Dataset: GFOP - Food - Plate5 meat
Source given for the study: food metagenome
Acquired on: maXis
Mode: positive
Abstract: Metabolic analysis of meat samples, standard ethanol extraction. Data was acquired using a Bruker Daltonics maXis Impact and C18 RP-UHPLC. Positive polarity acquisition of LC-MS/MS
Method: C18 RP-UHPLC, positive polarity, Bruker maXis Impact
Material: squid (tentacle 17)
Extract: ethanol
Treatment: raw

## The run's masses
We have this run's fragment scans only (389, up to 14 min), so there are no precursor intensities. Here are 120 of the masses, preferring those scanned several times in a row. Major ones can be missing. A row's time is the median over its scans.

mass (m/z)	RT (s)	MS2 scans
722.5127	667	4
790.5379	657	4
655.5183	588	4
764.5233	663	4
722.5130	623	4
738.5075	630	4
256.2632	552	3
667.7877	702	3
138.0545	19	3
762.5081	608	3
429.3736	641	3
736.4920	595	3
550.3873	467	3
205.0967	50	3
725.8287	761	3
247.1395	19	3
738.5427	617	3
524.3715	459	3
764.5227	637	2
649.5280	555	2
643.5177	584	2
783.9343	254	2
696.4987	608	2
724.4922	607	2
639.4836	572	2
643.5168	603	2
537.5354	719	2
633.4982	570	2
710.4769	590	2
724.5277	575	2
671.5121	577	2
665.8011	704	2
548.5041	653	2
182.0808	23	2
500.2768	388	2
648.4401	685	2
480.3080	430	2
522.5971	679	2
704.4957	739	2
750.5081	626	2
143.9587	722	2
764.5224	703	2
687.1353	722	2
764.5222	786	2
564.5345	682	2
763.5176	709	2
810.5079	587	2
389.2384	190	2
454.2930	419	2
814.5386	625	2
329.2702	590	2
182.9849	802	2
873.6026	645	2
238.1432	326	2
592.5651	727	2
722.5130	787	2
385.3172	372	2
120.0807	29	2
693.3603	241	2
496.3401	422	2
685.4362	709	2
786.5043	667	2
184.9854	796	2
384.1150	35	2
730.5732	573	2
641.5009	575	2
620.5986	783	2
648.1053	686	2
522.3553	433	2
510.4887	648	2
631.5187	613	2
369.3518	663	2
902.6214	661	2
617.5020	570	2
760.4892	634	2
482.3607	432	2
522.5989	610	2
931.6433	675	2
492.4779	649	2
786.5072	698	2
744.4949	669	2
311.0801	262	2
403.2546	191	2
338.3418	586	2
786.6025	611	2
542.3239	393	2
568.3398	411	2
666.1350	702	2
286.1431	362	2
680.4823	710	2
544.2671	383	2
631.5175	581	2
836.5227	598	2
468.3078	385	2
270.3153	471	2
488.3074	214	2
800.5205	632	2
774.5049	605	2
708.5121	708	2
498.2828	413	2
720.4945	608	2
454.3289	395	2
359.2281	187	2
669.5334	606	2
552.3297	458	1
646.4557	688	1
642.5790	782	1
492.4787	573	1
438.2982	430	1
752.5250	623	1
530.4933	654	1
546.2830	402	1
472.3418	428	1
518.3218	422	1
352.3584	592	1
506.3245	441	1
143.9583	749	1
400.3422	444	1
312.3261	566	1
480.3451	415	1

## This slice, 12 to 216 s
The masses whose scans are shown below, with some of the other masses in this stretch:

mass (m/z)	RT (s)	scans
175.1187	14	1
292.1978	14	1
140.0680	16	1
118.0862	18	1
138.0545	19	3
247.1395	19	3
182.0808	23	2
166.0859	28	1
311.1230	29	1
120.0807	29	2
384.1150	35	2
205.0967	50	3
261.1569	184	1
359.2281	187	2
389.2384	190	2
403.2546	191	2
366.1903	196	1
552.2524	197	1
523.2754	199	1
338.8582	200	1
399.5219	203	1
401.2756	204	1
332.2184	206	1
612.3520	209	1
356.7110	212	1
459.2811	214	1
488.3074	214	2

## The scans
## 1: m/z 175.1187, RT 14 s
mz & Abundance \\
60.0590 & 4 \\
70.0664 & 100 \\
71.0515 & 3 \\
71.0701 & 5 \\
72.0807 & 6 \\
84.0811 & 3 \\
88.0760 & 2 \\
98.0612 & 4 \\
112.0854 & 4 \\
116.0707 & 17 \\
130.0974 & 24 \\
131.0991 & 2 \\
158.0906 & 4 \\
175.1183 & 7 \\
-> Assigned ions: 130.0974 C5H12N3O+, 116.0707 C5H10NO2+, 72.0807 C4H10N+. Level 2: Arginine | C6H14N4O2 | [M+H]+ | N=C(N)NCCCC(N)C(=O)O

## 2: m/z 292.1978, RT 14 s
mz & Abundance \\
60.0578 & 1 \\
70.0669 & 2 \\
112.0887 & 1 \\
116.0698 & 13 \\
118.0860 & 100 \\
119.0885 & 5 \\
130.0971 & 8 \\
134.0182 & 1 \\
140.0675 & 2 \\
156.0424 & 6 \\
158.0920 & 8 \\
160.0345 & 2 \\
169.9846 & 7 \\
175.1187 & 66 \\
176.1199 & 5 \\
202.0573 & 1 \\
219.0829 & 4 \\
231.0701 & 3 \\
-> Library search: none. Ranked ion formulas (unconfirmed): C11H26N5O4+ 0.38. By mass alone: 158.0920 C6H12N3O2+, 130.0971 C5H12N3O+, 118.0860 C5H12NO2+.

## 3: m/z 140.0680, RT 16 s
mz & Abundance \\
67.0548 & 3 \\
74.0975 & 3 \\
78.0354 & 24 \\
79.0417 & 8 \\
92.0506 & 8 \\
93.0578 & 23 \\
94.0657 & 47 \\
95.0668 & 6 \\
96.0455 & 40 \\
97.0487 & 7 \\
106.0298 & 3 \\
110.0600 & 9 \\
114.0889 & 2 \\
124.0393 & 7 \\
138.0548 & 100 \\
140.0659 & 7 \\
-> Ion formula C5H11NNaO2+; adduct and structure open. This ion alone may not settle the call. Some main peaks are unassigned, so the spectrum may be mixed.

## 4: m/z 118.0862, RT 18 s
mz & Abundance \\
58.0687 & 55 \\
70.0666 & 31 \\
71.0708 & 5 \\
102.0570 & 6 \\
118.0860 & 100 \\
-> Ion formula C5H12NO2+; adduct and structure open.

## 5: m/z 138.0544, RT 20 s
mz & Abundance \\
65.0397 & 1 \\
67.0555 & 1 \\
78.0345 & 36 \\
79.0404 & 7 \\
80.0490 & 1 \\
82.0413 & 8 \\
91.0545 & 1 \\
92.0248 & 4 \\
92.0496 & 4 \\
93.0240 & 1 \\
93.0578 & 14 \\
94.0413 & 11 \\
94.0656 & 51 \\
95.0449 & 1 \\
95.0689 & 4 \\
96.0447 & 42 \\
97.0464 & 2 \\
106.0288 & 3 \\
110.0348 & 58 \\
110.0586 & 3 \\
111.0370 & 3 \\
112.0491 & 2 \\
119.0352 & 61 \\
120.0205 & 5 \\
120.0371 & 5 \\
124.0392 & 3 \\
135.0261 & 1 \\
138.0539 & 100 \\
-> Ion formula C7H8NO2+; adduct and structure open.

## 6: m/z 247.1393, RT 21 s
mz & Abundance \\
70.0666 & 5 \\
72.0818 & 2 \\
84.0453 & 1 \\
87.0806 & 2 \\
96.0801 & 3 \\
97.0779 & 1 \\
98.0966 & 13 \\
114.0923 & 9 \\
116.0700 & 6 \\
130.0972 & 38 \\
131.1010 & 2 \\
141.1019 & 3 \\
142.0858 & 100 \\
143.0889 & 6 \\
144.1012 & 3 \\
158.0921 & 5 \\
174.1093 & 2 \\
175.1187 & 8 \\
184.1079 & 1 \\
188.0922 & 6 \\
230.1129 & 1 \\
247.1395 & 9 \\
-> Peaks explained: 142.0858 C7H12NO2+, 130.0972 C5H12N3O+. Formula C9H18N4O4, ion [M+H]+. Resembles Octopine (C(=O)(O)C(CCCN=C(N)N)NC(C)C(=O)O) but not peak for peak; possibly an isomer.

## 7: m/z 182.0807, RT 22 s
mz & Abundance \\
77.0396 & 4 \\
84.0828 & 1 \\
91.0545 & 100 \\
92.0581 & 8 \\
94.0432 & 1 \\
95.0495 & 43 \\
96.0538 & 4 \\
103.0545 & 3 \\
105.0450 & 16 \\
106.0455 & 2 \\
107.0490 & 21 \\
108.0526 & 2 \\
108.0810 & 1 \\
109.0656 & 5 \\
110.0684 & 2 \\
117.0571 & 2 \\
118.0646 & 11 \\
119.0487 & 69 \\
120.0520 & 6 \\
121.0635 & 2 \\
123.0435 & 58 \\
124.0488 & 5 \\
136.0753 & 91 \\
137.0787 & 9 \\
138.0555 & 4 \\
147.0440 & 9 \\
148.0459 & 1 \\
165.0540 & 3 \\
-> Assigned ions: 136.0753 C8H10NO+, 119.0487 C8H7O+, 91.0545 C7H7+. Level 2: Tyrosine | C9H11NO3 | [M+H]+ | NC(Cc1ccc(O)cc1)C(=O)O

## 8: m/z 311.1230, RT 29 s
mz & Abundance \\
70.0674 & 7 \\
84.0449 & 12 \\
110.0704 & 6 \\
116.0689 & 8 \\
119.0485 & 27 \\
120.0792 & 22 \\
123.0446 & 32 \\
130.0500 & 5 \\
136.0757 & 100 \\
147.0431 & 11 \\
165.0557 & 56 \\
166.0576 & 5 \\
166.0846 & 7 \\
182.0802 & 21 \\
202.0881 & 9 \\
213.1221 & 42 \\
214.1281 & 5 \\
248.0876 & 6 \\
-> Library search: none. Formula: undetermined. Neutral losses: C5H7NO3 to 182.0802. By mass alone: 136.0757 C8H10NO+, 130.0500 C5H8NO3+, 123.0446 C7H7O2+, 84.0449 C4H6NO+. Commonly read as 136.0757 (tyrosine immonium), though other structures fit.

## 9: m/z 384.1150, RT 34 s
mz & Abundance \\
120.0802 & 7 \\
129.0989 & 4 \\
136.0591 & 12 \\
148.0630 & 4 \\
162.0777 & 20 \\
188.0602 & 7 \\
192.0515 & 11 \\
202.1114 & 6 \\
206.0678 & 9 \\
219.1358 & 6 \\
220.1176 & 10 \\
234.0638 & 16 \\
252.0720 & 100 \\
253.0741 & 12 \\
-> [M+H]+ of S-N6-succinyladenosine (C14H17N5O8); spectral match. O=C(O)CC(Nc1ncnc2c1ncn2C1OC(CO)C(O)C1O)C(=O)O

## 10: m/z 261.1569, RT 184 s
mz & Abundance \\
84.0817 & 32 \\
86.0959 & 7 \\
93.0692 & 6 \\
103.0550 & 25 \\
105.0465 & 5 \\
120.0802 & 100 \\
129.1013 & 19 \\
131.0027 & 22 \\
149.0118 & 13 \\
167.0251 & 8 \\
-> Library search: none. Formula: undetermined. By mass alone: 120.0802 C8H10N+, 93.0692 C7H9+, 86.0959 C5H12N+. Commonly read as 120.0802 (phenylalanine immonium), though other structures fit.

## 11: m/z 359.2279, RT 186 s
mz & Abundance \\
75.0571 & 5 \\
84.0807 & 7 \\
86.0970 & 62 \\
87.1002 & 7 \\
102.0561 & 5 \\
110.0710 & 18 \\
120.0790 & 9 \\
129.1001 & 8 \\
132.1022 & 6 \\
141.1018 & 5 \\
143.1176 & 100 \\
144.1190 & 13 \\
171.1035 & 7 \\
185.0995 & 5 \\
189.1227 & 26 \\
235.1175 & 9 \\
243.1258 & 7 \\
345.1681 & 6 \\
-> Tentative composition C16H31N4O5+. This spectrum alone may not be enough to confirm it.

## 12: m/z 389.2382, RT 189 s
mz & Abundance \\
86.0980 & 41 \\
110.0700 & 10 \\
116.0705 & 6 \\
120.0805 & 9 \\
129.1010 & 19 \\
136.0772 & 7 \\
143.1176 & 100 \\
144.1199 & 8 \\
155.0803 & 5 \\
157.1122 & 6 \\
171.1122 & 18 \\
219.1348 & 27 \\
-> Assigned product ions: 219.1348 C9H19N2O4+, 143.1176 C7H15N2O+. Likely formula C17H32N4O6 ([M+H]+, ion C17H33N4O6+).

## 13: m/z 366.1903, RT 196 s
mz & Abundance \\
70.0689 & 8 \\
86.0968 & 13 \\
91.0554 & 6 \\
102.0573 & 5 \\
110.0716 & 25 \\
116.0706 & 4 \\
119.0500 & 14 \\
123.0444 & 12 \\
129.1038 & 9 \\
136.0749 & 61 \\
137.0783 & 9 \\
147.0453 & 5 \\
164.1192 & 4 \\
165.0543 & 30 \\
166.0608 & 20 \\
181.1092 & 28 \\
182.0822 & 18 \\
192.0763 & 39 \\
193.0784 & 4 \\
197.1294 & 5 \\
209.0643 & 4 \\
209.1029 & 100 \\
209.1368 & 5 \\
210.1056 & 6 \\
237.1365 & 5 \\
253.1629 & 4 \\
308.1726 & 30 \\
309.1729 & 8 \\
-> Assigned ions: 209.1029 C8H17O6+, 165.0543 C9H9O3+, 136.0749 C8H10NO+. Likely formula C19H27NO6 ([M+H]+, ion C19H28NO6+).
Ranked candidates for C19H27NO6 [M+H]+:
  0.20 O=C(O)CCCCCCCCC(=O)NC(Cc1ccc(O)cc1)C(=O)O (in silico)
  0.80 none of these

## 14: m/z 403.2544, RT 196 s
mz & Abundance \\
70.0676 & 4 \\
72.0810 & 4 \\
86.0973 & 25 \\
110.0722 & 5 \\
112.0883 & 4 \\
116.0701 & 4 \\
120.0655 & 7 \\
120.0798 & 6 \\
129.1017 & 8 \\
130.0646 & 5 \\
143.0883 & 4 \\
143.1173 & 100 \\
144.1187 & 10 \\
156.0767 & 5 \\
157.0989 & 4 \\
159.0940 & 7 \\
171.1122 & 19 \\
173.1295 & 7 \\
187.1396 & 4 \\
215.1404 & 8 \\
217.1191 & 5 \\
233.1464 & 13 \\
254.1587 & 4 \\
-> Peaks explained: 171.1122 C8H15N2O2+, 143.1173 C7H15N2O+, 130.0646 C9H8N+, 129.1017 C6H13N2O+, 120.0655 C4H10NO3+, 86.0973 C5H12N+. Likely formula C18H34N4O6 ([M+H]+, ion C18H35N4O6+).

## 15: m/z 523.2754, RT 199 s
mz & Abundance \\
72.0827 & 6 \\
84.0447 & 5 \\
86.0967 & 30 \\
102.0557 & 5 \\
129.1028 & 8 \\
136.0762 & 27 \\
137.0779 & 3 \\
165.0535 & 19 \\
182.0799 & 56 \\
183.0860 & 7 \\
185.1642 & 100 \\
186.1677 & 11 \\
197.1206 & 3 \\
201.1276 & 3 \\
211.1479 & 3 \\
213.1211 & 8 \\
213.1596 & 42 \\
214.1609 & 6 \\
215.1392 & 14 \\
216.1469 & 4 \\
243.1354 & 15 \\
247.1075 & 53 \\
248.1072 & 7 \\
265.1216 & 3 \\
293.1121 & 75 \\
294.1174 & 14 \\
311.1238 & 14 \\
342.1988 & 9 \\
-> Fragments: 293.1121 C14H17N2O5+, 247.1075 C13H15N2O3+, 213.1596 C11H21N2O2+, 185.1642 C10H21N2O+, 136.0762 C8H10NO+, 86.0967 C5H12N+. Likely formula C25H38N4O8 ([M+H]+, ion C25H39N4O8+). Likely class: Polypeptides.
Ranked candidates for C25H38N4O8 [M+H]+:
  0.15 CC(C)CC(NC(=O)C(N)C(C)C)C(=O)NC(CCC(=O)O)C(=O)NC(Cc1ccc(O)cc1)C(=O)O (in silico)
  0.85 none of these

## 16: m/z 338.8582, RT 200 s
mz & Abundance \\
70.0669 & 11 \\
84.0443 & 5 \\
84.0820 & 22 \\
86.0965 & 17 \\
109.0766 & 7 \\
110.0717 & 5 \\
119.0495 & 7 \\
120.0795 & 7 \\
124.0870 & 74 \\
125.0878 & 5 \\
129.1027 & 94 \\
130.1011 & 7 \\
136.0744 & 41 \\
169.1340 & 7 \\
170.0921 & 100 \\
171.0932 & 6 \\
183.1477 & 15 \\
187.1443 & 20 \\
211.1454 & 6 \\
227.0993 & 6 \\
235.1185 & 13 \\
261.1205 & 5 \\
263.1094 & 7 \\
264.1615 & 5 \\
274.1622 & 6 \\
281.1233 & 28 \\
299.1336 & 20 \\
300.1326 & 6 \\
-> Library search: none. Formula: undetermined. By mass alone: 129.1027 C6H13N2O+, 124.0870 C6H10N3+, 109.0766 C6H9N2+, 86.0965 C5H12N+. Commonly read as 86.0965 (leucine or isoleucine immonium), though other structures fit.

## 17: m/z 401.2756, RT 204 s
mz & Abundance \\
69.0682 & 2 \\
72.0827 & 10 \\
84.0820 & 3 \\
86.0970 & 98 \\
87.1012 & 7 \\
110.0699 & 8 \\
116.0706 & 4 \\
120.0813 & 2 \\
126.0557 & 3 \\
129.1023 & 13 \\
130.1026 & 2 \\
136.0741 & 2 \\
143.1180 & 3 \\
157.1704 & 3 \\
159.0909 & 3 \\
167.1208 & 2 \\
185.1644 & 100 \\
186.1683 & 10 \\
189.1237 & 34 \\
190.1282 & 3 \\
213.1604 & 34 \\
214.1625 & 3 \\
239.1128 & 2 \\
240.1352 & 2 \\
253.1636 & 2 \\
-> Fragments: 185.1644 C10H21N2O+, 86.0970 C5H12N+. Likely formula C19H36N4O5 ([M+H]+, ion C19H37N4O5+). Likely class: Polypeptides.

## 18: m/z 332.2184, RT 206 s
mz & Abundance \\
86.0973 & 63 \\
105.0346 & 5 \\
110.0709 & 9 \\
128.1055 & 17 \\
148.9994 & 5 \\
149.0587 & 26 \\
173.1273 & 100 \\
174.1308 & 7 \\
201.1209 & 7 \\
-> Tentative composition C15H30N3O5+. This spectrum alone may not be enough to confirm it.

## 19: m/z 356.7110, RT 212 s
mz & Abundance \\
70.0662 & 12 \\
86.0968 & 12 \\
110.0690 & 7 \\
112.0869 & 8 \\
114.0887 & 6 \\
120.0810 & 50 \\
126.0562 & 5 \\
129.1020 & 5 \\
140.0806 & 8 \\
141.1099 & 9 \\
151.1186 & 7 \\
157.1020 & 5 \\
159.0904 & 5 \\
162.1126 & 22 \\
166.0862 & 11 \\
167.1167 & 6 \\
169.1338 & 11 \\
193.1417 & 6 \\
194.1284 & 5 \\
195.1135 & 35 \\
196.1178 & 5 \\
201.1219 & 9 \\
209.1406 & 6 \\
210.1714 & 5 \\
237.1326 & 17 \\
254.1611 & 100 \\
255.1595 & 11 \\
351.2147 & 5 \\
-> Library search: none. Formula: undetermined. By mass alone: 120.0810 C8H10N+, 112.0869 C5H10N3+, 86.0968 C5H12N+. Commonly read as 120.0810 (phenylalanine immonium), though other structures fit.

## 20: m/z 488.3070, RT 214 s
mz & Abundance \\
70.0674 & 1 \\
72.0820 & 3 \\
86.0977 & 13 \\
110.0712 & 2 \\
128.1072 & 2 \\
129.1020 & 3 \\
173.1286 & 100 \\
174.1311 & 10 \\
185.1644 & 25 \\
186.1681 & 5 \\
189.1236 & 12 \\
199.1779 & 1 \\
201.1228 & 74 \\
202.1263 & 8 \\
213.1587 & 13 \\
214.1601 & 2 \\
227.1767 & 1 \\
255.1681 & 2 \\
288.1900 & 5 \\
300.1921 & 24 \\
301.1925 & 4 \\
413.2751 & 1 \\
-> Fragment formulas: 300.1921 C14H26N3O4+, 201.1228 C9H17N2O3+, 185.1644 C10H21N2O+, 173.1286 C8H17N2O2+. Likely formula C22H41N5O7 ([M+H]+, ion C22H42N5O7+).

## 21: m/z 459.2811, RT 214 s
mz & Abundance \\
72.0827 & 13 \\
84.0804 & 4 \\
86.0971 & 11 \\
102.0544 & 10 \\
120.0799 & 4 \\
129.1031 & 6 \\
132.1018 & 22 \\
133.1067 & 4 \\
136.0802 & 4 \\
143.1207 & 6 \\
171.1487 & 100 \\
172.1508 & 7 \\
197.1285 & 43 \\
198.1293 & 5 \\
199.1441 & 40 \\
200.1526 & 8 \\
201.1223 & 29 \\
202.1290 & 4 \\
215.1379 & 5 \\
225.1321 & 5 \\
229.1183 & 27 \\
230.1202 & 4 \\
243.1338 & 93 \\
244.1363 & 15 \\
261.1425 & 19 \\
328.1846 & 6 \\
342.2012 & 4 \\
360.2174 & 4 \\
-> Assigned ions: 243.1338 C11H19N2O4+, 197.1285 C10H17N2O2+, 171.1487 C9H19N2O+. Likely formula C21H38N4O7 ([M+H]+, ion C21H39N4O7+).
Ranked candidates for C21H38N4O7 [M+H]+:
  0.13 CC(C)CC(NC(=O)C(CCC(=O)O)NC(=O)C(NC(=O)C(N)C(C)C)C(C)C)C(=O)O (in silico)
  0.03 CCC(C)C(NC(=O)C(CCC(=O)O)NC(=O)C(NC(=O)C(N)C(C)C)C(C)C)C(=O)O (in silico)
  0.84 none of these

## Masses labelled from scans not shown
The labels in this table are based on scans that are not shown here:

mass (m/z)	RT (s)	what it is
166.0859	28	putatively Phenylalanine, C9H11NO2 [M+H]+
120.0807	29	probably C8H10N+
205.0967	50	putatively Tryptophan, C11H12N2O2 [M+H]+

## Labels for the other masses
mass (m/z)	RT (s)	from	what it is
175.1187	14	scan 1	putatively Arginine, C6H14N4O2 [M+H]+
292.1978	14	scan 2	unlabelled
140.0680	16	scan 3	probably C5H11NNaO2+ (the spectrum may be mixed)
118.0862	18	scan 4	probably C5H12NO2+
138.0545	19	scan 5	C7H8NO2+
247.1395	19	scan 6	tentatively Octopine or an isomer, C9H18N4O4 [M+H]+
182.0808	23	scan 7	putatively Tyrosine, C9H11NO3 [M+H]+
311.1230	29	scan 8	unlabelled
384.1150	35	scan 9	putatively S-N6-succinyladenosine, C14H17N5O8 [M+H]+
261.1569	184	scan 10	unlabelled
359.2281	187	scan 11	tentatively C16H31N4O5+
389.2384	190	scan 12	probably C17H32N4O6 [M+H]+
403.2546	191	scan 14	probably C18H34N4O6 [M+H]+
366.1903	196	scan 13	probably C19H27NO6 [M+H]+
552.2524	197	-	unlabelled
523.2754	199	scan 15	probably C25H38N4O8 [M+H]+
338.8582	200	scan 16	unlabelled
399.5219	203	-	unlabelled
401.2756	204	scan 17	probably C19H36N4O5 [M+H]+
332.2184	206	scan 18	tentatively C15H30N3O5+
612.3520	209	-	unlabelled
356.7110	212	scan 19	unlabelled
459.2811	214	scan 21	probably C21H38N4O7 [M+H]+
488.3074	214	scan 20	probably C22H41N5O7 [M+H]+